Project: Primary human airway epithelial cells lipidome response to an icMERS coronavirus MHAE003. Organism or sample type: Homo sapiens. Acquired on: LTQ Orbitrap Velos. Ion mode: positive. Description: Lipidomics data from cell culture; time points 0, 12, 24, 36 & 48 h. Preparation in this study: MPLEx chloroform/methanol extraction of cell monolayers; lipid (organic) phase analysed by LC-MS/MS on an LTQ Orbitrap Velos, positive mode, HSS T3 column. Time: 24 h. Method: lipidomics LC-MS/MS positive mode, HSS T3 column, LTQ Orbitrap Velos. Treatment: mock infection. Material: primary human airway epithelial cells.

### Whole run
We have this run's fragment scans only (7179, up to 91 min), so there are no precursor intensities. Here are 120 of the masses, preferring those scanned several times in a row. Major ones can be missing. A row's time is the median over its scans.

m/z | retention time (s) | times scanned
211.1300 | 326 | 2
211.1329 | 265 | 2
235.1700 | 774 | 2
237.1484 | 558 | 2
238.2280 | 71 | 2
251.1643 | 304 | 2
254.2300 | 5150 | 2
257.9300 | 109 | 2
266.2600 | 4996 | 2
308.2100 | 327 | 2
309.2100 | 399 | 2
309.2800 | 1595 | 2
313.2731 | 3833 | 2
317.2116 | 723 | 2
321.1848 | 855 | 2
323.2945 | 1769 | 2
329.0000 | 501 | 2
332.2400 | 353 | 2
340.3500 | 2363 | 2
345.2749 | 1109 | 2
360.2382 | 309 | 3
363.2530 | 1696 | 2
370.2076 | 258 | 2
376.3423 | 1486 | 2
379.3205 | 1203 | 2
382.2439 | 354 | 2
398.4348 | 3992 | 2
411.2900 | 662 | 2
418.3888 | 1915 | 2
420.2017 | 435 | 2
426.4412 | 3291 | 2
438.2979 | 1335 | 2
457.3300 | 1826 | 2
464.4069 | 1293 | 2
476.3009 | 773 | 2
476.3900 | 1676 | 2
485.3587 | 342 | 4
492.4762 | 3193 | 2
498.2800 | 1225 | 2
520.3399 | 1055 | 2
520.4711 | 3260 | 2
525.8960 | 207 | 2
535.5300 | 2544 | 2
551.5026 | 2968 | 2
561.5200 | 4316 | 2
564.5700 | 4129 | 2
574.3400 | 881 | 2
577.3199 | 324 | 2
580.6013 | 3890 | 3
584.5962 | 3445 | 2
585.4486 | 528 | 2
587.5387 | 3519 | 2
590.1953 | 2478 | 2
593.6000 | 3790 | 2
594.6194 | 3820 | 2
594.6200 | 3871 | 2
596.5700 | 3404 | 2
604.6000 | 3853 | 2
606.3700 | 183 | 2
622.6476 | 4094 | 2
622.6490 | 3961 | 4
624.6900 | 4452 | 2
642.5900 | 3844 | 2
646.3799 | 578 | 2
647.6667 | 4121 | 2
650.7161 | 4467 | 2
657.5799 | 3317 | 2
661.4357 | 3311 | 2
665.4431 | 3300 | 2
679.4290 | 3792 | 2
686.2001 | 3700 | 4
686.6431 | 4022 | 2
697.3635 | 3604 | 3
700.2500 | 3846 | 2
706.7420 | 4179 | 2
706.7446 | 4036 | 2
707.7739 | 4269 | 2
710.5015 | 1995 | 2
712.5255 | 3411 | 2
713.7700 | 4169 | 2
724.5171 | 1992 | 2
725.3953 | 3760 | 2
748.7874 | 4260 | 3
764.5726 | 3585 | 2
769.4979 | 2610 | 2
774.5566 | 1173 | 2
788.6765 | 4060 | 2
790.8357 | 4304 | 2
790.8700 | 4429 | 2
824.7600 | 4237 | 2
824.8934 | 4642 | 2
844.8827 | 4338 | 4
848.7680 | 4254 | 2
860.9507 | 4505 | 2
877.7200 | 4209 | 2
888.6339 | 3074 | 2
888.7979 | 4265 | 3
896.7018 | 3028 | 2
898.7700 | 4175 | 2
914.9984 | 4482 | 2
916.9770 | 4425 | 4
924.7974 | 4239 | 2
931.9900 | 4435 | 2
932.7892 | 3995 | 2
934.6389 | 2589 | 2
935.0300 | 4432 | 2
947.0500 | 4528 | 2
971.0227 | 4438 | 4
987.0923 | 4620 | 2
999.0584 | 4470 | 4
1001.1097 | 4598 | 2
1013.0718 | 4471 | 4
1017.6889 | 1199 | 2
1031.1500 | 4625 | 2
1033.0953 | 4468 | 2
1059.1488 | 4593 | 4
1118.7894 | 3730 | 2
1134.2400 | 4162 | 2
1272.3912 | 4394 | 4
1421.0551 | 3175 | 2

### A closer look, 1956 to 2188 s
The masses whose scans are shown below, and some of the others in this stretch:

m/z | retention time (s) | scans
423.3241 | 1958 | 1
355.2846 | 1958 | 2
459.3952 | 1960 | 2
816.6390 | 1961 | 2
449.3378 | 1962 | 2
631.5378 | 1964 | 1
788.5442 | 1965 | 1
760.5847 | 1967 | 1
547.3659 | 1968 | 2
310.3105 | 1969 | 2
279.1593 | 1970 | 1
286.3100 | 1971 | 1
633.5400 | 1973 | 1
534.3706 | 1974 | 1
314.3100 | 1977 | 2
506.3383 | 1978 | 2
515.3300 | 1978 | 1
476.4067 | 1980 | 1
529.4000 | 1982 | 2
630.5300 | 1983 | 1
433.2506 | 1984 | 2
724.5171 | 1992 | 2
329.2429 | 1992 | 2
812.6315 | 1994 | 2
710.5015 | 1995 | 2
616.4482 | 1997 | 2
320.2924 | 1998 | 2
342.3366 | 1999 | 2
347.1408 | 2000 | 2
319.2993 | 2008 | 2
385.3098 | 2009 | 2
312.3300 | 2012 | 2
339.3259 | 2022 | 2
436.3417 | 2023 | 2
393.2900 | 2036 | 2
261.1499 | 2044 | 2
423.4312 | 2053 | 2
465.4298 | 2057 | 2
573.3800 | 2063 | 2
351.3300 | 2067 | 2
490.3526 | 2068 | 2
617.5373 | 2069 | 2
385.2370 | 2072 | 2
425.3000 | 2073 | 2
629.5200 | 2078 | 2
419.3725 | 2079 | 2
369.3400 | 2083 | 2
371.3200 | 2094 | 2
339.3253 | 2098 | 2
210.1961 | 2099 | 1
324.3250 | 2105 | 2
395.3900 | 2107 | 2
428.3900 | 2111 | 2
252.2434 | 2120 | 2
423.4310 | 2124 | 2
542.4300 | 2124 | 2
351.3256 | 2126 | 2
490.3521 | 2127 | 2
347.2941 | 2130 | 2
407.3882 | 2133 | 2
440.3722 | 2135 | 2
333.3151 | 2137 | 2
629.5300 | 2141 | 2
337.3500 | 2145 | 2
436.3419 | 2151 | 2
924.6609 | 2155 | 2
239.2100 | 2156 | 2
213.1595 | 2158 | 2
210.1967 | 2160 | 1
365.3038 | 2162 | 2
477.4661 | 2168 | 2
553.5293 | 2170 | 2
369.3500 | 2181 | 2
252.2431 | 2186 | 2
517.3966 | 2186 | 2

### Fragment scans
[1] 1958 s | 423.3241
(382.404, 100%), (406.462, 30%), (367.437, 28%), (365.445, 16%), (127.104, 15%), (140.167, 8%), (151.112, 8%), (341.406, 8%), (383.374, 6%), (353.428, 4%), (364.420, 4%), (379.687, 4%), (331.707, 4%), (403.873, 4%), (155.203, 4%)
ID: Ion formula probably C27H44NaO2+. This ion alone may not settle the call. Some main peaks are unassigned, so the spectrum may be mixed.

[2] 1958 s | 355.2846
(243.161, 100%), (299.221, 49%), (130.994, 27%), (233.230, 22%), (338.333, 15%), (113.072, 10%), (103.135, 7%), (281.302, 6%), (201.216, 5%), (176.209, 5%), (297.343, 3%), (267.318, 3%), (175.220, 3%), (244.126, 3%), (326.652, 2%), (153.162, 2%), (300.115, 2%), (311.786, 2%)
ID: Ion formula probably C21H39O4+. A better scan would help confirm this.

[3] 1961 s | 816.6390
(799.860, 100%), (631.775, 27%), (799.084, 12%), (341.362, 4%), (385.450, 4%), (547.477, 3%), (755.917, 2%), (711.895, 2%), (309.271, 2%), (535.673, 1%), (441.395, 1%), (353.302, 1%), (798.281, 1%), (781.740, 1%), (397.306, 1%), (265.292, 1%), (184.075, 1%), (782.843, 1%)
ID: Ion formula C42H90NO13+; adduct and structure open. A better scan would help confirm this. Some main peaks are unassigned, so the spectrum may be mixed.

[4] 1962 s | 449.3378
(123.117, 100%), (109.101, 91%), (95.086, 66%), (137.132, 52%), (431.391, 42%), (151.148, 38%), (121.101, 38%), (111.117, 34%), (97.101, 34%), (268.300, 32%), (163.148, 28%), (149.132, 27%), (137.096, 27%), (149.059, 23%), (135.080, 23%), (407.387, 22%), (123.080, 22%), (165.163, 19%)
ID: By mass alone: 151.148 C11H19+, 137.132 C10H17+, 123.117 C9H15+, 109.101 C8H13+, 95.086 C7H11+. Formula candidates: C26H45N2O4+, score 0.24. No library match.

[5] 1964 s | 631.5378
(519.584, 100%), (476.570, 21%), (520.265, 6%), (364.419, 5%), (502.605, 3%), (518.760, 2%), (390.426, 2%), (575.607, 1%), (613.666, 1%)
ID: Likely inorganic or metal-containing ion. A better scan would help confirm this.

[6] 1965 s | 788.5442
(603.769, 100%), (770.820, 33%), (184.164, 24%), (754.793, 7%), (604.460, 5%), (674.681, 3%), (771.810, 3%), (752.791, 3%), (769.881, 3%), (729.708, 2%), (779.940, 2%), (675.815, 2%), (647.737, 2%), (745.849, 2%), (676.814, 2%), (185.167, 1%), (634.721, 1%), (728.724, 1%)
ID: Ion formula probably C42H79NO10P+. Some main peaks are unassigned, so the spectrum may be mixed.

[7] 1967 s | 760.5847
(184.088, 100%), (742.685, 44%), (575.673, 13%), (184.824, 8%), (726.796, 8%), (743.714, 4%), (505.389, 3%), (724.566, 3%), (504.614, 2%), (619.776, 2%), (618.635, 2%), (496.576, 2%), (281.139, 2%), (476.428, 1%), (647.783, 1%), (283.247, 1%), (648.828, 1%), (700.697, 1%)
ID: Probably PC 34:1, C42H82NO8P, as [M+H]+.

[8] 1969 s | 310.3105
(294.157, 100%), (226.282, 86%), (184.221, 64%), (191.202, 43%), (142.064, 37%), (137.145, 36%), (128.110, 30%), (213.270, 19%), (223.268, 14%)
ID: Ion formula probably C20H40NO+. Some main peaks are unassigned, so the spectrum may be mixed.

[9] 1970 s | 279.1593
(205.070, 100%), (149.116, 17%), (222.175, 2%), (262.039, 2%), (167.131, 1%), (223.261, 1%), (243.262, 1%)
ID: Ion formula probably C16H23O4+. A better scan would help confirm this. Some main peaks are unassigned, so the spectrum may be mixed.

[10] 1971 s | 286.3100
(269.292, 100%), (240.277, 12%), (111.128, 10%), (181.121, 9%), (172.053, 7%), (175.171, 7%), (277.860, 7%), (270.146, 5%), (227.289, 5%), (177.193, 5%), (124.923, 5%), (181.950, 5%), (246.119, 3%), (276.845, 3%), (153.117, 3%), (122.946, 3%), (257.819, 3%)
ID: Ion formula probably C18H40NO+. Some main peaks are unassigned, so the spectrum may be mixed.

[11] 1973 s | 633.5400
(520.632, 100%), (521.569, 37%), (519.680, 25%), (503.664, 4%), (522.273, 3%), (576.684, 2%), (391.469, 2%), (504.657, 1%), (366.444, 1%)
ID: Likely inorganic or metal-containing ion.

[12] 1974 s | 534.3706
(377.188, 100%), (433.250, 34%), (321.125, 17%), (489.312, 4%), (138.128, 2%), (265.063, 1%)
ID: Formula candidates: C31H53NO4P+, score 0.19. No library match.

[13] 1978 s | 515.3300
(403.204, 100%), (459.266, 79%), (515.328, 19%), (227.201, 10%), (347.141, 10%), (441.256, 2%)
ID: Assigned ions: 459.266 C27H40O4P+, 403.204 C23H32O4P+, 347.141 C19H24O4P+. Likely formula C31H47O4P ([M+H]+, ion C31H48O4P+).

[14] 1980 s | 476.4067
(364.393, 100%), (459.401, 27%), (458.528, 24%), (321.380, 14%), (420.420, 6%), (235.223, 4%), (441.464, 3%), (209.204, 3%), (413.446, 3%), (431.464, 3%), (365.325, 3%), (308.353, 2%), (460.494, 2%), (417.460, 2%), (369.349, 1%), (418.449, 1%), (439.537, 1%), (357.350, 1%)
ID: Formula candidates: C30H54NO3+, score 0.11. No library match.

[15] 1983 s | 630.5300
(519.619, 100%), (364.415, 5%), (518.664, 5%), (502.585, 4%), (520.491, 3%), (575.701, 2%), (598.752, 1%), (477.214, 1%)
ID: Likely inorganic or metal-containing ion. A better scan would help confirm this.

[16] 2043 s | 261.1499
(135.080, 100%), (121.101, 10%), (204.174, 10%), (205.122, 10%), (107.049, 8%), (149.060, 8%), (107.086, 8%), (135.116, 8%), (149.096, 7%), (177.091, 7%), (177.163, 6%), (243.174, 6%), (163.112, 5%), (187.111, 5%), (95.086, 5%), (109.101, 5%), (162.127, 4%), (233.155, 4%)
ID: Ion formula C16H21O3+; adduct and structure open.

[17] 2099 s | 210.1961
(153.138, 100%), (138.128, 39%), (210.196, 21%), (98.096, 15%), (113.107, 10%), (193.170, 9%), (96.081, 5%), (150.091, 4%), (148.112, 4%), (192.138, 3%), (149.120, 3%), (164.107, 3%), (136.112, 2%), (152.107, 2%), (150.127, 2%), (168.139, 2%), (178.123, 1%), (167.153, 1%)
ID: Fragment formulas: 153.138 C9H17N2+, 138.128 C9H16N+, 113.107 C6H13N2+, 98.096 C6H12N+. Likely formula C12H23N3 ([M+H]+, ion C12H24N3+).

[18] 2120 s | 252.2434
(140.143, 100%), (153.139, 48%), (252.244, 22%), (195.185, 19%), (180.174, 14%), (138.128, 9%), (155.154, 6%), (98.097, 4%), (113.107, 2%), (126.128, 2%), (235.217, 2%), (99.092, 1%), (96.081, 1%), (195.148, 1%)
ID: Likely formula C15H29N3 ([M+H]+, ion C15H30N3+).

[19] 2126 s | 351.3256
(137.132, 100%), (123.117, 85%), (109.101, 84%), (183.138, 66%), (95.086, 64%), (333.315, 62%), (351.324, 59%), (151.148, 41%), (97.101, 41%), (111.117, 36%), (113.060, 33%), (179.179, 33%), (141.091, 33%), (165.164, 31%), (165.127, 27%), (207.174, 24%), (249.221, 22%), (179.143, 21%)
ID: Ion formula C23H43O2+; adduct and structure open.

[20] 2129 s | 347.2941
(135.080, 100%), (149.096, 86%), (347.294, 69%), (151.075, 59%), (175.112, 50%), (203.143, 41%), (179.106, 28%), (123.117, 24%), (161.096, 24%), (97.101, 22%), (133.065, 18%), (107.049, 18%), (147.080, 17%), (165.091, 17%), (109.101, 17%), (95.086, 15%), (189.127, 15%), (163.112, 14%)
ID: Fragments: 149.096 C10H13O+, 135.080 C9H11O+. Ion formula C23H39O2+; adduct and structure open.

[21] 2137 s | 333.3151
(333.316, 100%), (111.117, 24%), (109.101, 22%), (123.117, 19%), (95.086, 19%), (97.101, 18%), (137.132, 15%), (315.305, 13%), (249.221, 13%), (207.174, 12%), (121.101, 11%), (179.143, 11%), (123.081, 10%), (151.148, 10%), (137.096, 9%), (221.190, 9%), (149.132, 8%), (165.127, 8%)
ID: Ion formula C23H41O+; adduct and structure open.

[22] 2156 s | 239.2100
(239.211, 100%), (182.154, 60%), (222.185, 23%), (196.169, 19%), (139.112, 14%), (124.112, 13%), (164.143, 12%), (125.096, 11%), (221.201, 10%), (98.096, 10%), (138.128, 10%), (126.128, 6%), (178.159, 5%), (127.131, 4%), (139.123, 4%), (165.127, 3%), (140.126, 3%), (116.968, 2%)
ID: Fragments: 222.185 C14H24NO+, 196.169 C12H22NO+, 182.154 C11H20NO+. Ion formula C14H27N2O+; adduct and structure open.

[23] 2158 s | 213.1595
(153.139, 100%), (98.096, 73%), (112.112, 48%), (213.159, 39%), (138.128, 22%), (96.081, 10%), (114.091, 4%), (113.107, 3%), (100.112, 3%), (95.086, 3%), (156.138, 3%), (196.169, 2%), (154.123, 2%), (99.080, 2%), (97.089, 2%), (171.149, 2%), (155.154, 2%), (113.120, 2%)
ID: Assigned product ions: 153.139 C9H17N2+, 98.096 C6H12N+. Likely formula C11H20N2O2 ([M+H]+, ion C11H21N2O2+).

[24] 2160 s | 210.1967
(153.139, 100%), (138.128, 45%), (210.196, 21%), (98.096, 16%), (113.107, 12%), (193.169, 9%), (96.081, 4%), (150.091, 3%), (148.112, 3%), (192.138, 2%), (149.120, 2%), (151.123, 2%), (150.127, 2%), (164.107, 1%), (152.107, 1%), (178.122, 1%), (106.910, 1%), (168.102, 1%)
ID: Likely formula C12H23N3 ([M+H]+, ion C12H24N3+).

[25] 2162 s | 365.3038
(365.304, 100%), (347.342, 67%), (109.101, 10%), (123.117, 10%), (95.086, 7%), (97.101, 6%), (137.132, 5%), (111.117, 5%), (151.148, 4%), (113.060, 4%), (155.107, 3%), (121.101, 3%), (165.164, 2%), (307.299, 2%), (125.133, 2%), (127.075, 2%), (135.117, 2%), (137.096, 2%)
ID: By mass alone: 137.132 C10H17+, 123.117 C9H15+, 109.101 C8H13+, 97.101 C7H13+, 95.086 C7H11+. No formula scored well. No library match.

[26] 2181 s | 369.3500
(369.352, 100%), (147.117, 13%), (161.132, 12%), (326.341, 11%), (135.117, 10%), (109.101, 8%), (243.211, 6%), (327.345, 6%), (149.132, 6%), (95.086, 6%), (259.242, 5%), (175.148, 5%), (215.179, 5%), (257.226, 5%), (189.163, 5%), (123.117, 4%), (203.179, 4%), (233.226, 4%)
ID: Ion formula C27H45+; adduct and structure open.

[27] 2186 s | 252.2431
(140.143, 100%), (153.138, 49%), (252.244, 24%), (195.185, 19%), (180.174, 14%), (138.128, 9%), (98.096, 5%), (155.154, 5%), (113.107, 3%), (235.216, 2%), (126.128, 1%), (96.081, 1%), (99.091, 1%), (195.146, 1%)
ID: Likely formula C15H29N3 ([M+H]+, ion C15H30N3+).

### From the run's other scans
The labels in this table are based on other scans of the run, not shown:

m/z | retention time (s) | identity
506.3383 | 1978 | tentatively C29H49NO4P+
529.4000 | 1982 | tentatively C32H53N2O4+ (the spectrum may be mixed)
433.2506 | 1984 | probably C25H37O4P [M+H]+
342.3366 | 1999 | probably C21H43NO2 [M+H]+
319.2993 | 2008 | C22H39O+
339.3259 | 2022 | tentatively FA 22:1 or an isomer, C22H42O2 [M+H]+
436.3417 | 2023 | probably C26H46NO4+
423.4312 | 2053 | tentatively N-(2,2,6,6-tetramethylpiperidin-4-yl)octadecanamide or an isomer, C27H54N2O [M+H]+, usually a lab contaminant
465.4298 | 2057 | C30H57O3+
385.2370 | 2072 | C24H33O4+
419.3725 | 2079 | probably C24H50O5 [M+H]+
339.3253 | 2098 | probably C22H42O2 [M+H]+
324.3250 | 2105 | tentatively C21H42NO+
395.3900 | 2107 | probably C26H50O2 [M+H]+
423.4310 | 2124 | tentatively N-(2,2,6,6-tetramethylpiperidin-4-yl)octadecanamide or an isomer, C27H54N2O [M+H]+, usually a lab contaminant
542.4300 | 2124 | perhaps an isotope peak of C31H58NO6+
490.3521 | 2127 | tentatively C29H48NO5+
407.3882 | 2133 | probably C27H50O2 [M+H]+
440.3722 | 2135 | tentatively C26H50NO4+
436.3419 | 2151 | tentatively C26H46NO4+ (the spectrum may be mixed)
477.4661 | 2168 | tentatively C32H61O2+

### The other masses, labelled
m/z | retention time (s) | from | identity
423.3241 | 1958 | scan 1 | tentatively C27H44NaO2+ (the spectrum may be mixed)
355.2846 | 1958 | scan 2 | tentatively C21H39O4+
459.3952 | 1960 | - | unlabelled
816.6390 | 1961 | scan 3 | probably C42H90NO13+ (the spectrum may be mixed)
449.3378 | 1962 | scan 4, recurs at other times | unlabelled (perhaps background, or a peak's tail)
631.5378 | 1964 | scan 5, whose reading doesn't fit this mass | unlabelled
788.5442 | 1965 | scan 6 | tentatively C42H79NO10P+ (the spectrum may be mixed)
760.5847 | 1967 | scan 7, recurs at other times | likely PC 34:1, C42H82NO8P [M+H]+ (perhaps background, or a peak's tail)
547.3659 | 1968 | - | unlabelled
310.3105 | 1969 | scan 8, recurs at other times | tentatively C20H40NO+ (the spectrum may be mixed) (perhaps background, or a peak's tail)
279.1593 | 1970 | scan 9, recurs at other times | tentatively C16H23O4+ (the spectrum may be mixed) (perhaps background, or a peak's tail)
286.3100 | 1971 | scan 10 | tentatively C18H40NO+ (the spectrum may be mixed)
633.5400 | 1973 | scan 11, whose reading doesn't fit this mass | unlabelled
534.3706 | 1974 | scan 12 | unlabelled
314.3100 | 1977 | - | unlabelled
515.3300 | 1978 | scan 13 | probably C31H47O4P [M+H]+
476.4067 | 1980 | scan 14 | unlabelled
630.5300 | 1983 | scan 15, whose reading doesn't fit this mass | unlabelled
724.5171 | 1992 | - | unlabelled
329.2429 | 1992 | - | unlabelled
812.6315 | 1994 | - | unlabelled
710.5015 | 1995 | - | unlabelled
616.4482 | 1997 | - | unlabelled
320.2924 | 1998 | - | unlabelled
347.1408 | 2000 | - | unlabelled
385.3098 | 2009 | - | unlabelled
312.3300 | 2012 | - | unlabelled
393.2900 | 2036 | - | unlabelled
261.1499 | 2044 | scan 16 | C16H21O3+
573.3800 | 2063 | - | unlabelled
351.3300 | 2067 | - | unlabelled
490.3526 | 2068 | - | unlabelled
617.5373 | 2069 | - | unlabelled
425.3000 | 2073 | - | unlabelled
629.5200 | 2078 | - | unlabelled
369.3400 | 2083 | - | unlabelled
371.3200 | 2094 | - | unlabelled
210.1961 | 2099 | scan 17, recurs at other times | probably C12H23N3 [M+H]+ (perhaps background, or a peak's tail)
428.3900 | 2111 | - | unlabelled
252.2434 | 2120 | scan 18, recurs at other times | probably C15H29N3 [M+H]+ (perhaps background, or a peak's tail)
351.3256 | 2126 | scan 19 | C23H43O2+
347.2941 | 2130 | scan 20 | C23H39O2+
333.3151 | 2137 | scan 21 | C23H41O+
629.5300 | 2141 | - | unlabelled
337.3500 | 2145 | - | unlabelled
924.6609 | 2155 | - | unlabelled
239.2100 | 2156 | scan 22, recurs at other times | C14H27N2O+ (perhaps background, or a peak's tail)
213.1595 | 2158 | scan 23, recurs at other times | probably C11H20N2O2 [M+H]+ (perhaps background, or a peak's tail)
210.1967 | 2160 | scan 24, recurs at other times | probably C12H23N3 [M+H]+ (perhaps background, or a peak's tail)
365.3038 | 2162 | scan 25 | unlabelled
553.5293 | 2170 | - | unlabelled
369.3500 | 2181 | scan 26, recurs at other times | C27H45+ (perhaps background, or a peak's tail)
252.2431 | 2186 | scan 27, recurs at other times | probably C15H29N3 [M+H]+ (perhaps background, or a peak's tail)
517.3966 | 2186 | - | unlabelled